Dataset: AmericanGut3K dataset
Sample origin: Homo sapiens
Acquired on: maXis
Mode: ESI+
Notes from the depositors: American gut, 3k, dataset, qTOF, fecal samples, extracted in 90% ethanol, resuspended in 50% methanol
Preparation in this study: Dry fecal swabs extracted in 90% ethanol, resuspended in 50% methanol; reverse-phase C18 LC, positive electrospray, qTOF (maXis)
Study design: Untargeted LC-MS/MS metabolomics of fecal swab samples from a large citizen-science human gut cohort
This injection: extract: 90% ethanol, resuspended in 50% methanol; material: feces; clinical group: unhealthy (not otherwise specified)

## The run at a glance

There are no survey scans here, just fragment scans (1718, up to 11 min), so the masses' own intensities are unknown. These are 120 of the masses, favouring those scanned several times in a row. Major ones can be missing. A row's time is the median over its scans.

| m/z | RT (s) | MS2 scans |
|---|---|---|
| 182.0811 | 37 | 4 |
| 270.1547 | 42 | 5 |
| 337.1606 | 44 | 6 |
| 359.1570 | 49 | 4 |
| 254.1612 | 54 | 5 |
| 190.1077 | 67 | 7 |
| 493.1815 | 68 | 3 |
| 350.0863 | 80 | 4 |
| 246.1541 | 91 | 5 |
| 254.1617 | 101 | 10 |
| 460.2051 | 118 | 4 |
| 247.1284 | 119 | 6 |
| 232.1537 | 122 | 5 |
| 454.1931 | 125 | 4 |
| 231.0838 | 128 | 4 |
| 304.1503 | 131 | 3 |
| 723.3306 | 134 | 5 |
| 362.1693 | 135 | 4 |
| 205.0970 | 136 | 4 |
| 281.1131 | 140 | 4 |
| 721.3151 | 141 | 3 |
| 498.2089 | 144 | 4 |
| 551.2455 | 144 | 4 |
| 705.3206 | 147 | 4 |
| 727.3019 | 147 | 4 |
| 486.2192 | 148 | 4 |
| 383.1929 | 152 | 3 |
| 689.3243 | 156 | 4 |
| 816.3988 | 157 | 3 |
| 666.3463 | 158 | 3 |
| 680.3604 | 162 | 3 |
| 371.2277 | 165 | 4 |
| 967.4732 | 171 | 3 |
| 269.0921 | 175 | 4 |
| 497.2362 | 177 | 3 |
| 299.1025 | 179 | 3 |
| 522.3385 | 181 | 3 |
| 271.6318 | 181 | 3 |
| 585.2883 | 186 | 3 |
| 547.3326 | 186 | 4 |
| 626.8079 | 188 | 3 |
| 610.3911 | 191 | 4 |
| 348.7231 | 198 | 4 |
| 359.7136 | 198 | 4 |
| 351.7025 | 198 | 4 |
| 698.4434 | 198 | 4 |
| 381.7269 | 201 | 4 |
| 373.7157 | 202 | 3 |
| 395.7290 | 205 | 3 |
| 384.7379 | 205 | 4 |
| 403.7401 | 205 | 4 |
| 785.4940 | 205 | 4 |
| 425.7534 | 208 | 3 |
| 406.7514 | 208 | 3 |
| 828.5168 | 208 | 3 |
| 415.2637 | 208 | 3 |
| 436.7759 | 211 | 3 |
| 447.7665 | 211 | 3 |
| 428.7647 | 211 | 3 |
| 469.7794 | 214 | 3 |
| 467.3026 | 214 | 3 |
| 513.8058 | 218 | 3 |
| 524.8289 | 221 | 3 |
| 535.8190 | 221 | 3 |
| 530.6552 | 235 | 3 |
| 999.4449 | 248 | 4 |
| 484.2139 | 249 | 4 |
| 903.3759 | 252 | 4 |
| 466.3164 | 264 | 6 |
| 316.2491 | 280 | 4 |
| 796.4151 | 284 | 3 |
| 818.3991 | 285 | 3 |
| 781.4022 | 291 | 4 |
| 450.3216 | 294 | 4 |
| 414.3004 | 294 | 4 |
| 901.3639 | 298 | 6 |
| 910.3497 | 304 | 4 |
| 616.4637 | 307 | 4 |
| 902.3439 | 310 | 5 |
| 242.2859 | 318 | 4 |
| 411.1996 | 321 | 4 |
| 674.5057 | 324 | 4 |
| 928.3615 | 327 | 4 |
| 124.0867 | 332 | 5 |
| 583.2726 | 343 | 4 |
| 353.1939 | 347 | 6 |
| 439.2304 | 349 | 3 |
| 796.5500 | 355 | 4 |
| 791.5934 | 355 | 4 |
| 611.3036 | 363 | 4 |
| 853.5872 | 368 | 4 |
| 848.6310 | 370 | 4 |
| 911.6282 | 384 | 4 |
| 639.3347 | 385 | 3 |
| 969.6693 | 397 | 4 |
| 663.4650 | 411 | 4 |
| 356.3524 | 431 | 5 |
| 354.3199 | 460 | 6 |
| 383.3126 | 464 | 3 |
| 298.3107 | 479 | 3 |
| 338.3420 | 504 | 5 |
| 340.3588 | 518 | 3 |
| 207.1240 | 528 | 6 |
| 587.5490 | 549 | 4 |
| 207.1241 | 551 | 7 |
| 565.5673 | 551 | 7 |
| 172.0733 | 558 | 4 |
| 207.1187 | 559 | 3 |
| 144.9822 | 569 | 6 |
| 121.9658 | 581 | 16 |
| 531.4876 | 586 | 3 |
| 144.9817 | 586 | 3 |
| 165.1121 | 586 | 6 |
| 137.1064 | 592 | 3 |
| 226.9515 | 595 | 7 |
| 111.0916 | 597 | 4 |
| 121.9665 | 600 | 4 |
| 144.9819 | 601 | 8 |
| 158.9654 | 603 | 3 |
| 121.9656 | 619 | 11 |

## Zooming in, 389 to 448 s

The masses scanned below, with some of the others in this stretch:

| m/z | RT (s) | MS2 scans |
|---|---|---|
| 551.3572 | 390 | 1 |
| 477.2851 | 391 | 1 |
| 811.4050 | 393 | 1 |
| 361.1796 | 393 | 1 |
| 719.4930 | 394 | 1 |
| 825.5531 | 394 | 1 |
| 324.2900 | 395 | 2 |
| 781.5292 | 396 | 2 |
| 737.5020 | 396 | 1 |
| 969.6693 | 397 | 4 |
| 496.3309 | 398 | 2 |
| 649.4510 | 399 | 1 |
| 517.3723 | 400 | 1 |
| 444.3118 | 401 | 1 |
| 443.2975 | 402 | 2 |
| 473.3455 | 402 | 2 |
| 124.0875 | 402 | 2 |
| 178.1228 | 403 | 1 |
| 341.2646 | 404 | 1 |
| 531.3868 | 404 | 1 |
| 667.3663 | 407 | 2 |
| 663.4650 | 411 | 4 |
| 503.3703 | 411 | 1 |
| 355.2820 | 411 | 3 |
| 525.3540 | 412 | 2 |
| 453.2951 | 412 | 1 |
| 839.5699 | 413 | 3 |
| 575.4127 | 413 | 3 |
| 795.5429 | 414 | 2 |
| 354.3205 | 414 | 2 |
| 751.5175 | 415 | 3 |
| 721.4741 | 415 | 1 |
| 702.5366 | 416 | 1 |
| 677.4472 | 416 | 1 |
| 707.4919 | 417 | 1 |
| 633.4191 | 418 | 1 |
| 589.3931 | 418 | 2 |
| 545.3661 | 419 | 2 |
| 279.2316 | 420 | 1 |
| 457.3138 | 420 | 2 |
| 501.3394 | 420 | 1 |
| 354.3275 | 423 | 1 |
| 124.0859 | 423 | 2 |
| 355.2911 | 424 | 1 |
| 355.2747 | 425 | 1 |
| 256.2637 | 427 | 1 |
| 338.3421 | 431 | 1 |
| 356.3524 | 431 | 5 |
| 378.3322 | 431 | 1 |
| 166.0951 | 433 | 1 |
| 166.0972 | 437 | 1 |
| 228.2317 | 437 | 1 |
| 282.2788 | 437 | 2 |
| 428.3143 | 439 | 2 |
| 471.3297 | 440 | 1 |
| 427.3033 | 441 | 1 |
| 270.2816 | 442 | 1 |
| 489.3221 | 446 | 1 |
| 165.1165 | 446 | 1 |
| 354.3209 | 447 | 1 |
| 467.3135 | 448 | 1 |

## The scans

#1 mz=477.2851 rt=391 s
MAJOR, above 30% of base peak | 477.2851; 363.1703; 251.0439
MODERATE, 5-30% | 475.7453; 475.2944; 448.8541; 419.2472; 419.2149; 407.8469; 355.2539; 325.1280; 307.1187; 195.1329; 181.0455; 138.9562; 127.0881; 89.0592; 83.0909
Ion formula probably C27H41O7+. Another ion of the same compound would help confirm this.

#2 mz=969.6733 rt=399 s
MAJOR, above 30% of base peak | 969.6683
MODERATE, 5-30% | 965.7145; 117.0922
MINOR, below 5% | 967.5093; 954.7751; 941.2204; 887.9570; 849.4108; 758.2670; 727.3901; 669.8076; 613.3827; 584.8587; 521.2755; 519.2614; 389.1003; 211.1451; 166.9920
Ion formula probably C48H98NaO17+. Another ion of the same compound would help confirm this.

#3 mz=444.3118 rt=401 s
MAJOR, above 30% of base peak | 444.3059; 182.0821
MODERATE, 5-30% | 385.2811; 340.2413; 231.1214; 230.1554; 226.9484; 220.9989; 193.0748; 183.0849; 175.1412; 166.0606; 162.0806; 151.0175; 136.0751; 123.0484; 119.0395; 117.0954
Likely formula C27H41NO4 ([M+H]+, ion C27H42NO4+).

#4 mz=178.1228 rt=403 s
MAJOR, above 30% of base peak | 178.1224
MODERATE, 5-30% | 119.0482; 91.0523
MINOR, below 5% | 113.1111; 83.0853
Composition C11H16NO+; not identified further.
Assigned peaks:
- 83.0853 C6H11+ (loss of C5H5NO)
- 119.0482 C8H7O+ (loss of C3H9N)
- 178.1224 C11H16NO+ (precursor)

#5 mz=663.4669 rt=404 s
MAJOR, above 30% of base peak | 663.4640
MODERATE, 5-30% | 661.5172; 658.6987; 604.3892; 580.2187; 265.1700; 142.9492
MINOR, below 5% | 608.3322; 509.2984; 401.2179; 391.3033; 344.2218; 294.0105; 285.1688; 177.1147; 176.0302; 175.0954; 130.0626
Ion formula probably C33H68NaO11+. Another ion of the same compound would help confirm this.

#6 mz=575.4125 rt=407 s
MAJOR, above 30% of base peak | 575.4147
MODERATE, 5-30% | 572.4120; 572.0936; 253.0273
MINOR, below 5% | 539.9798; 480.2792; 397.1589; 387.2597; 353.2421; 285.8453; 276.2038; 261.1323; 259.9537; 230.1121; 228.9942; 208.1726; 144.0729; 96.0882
Composition C29H60NaO9+; not identified further. Another ion of the same compound would help confirm this.

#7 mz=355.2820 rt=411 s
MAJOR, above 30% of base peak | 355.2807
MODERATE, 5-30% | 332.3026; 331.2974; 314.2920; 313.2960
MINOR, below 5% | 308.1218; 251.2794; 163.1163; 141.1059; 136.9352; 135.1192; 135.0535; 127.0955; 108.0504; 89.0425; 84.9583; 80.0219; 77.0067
Composition C19H40NaO4+; not identified further. Another ion of the same compound would help confirm this.

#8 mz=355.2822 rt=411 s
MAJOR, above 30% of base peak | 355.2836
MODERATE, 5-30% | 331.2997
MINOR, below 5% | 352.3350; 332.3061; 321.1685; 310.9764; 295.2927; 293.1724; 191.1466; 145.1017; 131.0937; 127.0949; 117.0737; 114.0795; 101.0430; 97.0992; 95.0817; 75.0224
Ion formula probably C21H39O4+. A better scan would help confirm this.

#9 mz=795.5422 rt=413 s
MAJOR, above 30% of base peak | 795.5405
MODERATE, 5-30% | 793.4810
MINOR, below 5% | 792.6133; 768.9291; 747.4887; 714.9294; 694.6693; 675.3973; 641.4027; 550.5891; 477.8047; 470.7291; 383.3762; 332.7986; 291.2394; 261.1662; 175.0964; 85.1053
Ion formula probably C39H80NaO14+. Another ion of the same compound would help confirm this.

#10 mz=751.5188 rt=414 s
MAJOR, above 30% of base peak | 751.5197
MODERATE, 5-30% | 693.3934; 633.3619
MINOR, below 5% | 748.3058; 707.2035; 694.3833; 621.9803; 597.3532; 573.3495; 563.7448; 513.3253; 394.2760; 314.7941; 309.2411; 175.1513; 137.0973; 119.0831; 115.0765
Ion formula probably C37H76NaO13+. Another ion of the same compound would help confirm this.

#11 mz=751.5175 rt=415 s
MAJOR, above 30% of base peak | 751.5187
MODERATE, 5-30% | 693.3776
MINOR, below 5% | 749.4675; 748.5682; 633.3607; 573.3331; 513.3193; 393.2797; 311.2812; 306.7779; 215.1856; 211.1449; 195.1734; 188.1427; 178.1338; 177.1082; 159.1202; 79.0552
Ion formula probably C37H76NaO13+. Another ion of the same compound would help confirm this.

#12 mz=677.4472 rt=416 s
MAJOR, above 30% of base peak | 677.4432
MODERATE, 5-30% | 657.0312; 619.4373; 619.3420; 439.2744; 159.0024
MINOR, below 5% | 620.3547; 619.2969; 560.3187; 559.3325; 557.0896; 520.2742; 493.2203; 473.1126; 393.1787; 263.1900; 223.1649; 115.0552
Ion formula probably C33H66NaO12+. Another ion of the same compound would help confirm this.

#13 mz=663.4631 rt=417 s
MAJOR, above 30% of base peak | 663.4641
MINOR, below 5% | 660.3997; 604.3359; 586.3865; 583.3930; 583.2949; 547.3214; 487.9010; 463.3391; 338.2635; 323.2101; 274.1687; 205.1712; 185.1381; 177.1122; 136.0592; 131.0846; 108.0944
Ion formula probably C33H68NaO11+. Another ion of the same compound would help confirm this.

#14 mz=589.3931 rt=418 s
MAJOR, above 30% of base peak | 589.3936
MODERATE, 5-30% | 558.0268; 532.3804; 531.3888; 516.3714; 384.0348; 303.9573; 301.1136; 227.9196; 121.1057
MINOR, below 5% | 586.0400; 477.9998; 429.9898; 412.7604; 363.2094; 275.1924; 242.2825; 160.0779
Ion formula probably C29H58NaO10+. Another ion of the same compound would help confirm this.

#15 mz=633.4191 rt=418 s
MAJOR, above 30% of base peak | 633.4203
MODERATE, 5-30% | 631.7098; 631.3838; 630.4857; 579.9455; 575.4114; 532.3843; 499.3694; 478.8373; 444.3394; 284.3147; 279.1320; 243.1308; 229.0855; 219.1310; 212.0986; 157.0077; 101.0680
Ion formula probably C31H62NaO11+. A better scan would help confirm this.

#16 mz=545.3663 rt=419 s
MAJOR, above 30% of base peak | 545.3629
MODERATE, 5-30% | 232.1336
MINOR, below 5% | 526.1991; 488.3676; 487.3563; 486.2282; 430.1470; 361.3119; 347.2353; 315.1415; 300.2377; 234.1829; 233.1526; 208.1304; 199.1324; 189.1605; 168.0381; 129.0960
Ion formula probably C27H54NaO9+. Another ion of the same compound would help confirm this.

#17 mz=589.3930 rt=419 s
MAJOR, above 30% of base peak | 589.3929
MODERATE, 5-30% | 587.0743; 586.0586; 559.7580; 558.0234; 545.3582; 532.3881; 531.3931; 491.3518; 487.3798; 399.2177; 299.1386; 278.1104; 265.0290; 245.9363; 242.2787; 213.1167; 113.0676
Ion formula probably C29H58NaO10+. Another ion of the same compound would help confirm this.

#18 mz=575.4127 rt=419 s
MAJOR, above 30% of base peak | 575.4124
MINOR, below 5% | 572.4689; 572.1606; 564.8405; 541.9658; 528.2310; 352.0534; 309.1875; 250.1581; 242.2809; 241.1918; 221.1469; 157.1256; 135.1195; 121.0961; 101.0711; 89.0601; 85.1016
Composition C29H60NaO9+; not identified further. Another ion of the same compound would help confirm this.

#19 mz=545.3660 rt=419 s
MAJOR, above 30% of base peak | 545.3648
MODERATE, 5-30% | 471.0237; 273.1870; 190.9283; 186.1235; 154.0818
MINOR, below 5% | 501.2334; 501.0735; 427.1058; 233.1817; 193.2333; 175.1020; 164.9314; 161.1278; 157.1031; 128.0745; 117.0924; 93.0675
Ion formula probably C27H54NaO9+. Another ion of the same compound would help confirm this.

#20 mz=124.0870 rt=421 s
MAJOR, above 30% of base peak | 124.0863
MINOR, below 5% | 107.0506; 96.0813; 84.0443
Likely formula C6H9N3 ([M+H]+, ion C6H10N3+).

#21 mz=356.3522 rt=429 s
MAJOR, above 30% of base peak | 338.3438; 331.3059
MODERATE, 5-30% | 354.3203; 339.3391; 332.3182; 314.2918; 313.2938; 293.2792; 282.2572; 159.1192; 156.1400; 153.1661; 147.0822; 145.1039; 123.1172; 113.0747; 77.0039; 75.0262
Composition C22H46NO2+; not identified further.

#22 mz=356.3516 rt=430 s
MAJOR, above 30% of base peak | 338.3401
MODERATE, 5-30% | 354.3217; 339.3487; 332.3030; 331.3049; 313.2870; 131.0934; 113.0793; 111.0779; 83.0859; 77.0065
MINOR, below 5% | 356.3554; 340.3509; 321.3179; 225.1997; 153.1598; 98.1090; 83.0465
Likely formula C22H45NO2 ([M+H]+, ion C22H46NO2+).
Assigned peaks:
- 83.0859 C6H11+
- 338.3401 C22H44NO+ (loss of H2O)
- 356.3554 C22H46NO2+ (precursor)

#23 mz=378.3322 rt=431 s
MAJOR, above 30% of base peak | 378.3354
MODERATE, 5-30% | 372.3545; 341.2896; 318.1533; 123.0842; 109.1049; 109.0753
Ion formula probably C22H45NNaO2+. Another ion of the same compound would help confirm this.

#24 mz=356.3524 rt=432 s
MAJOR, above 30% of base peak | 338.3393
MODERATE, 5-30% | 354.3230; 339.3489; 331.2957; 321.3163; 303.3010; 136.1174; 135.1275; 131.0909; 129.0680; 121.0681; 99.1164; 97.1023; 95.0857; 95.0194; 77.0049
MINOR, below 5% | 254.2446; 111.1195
Likely formula C22H45NO2 ([M+H]+, ion C22H46NO2+).
Assigned peaks:
- 95.0857 C7H11+
- 99.1164 C7H15+
- 338.3393 C22H44NO+ (loss of H2O)

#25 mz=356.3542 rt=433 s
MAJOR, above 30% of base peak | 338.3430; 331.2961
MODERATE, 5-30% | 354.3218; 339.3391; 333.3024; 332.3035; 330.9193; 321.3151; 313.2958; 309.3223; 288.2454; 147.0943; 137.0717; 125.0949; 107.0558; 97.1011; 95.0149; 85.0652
Composition C22H46NO2+; not identified further. A better scan would help confirm this.

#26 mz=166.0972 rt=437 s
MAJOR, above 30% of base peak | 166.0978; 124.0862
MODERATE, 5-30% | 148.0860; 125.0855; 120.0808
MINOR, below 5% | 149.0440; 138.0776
Likely formula C8H11N3O ([M+H]+, ion C8H12N3O+).
Assigned peaks:
- 124.0862 C6H10N3+ (loss of C2H2O)
- 148.0860 C8H10N3+ (loss of H2O)
- 166.0978 C8H12N3O+ (precursor)

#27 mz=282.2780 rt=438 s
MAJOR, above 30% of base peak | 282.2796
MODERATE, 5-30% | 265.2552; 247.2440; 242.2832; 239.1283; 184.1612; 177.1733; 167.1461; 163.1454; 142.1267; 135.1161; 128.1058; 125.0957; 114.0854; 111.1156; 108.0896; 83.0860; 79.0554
Ion formula probably C18H36NO+.

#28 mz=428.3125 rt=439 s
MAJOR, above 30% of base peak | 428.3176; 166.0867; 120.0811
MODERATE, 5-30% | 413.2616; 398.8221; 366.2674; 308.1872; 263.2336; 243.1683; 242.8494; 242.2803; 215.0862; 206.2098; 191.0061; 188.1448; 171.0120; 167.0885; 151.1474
By mass alone: 151.1474 C11H19+, 120.0811 C8H10N+.

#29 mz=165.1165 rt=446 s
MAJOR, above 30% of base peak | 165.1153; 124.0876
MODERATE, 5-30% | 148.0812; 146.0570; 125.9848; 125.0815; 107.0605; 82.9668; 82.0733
Unassigned.

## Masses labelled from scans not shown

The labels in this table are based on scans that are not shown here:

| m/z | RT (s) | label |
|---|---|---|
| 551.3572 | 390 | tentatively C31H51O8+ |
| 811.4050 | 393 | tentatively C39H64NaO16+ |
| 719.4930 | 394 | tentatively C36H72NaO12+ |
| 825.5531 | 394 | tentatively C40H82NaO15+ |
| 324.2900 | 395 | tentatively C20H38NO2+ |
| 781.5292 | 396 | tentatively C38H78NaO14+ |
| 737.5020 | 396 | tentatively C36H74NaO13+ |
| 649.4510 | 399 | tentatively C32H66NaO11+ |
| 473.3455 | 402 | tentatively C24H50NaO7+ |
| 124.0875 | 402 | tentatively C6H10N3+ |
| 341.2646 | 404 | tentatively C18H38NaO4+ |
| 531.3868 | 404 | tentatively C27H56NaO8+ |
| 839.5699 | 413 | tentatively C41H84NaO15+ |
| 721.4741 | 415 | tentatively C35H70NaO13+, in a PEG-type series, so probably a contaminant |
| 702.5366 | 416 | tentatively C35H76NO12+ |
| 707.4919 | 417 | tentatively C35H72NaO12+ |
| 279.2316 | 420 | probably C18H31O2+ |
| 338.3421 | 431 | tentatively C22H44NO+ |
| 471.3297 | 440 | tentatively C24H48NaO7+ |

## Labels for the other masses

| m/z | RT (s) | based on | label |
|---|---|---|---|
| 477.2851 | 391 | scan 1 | tentatively C27H41O7+ |
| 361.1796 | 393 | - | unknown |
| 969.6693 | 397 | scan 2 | tentatively C48H98NaO17+ |
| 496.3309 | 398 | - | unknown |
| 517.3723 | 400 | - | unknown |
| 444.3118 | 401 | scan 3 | probably C27H41NO4 [M+H]+ |
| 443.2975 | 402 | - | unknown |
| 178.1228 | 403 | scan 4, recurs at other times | C11H16NO+ (perhaps background, or a peak's tail) |
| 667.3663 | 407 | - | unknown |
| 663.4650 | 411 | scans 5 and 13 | tentatively C33H68NaO11+ |
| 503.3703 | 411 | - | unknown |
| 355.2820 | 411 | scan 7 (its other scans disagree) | probably C19H40NaO4+ |
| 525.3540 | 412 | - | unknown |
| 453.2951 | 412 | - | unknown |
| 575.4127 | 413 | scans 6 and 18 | probably C29H60NaO9+ |
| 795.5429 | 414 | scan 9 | tentatively C39H80NaO14+ |
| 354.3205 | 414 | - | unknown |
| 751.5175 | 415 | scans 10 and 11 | tentatively C37H76NaO13+ |
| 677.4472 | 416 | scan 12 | tentatively C33H66NaO12+, in a PEG-type series, so probably a contaminant |
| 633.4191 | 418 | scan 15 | tentatively C31H62NaO11+, in a PEG-type series, so probably a contaminant |
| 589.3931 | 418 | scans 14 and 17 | tentatively C29H58NaO10+, in a PEG-type series, so probably a contaminant |
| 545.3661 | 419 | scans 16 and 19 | tentatively C27H54NaO9+, in a PEG-type series, so probably a contaminant |
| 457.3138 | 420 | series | probably a PEG-type polymer or detergent, in a series with steps of C2H4O |
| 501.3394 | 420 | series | probably a PEG-type polymer or detergent, in a series with steps of C2H4O |
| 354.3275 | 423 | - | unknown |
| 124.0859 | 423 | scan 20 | probably C6H9N3 [M+H]+ |
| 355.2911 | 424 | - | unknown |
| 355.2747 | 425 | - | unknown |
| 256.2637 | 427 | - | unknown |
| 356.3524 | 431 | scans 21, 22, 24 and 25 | probably C22H45NO2 [M+H]+ |
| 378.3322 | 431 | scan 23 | tentatively C22H45NNaO2+ |
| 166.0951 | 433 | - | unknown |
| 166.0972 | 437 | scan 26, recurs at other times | probably C8H11N3O [M+H]+ (perhaps background, or a peak's tail) |
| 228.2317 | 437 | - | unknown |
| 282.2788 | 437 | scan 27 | tentatively C18H36NO+ |
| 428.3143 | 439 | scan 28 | unknown |
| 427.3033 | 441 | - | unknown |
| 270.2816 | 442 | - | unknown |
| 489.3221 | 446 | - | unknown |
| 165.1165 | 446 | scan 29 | unknown |
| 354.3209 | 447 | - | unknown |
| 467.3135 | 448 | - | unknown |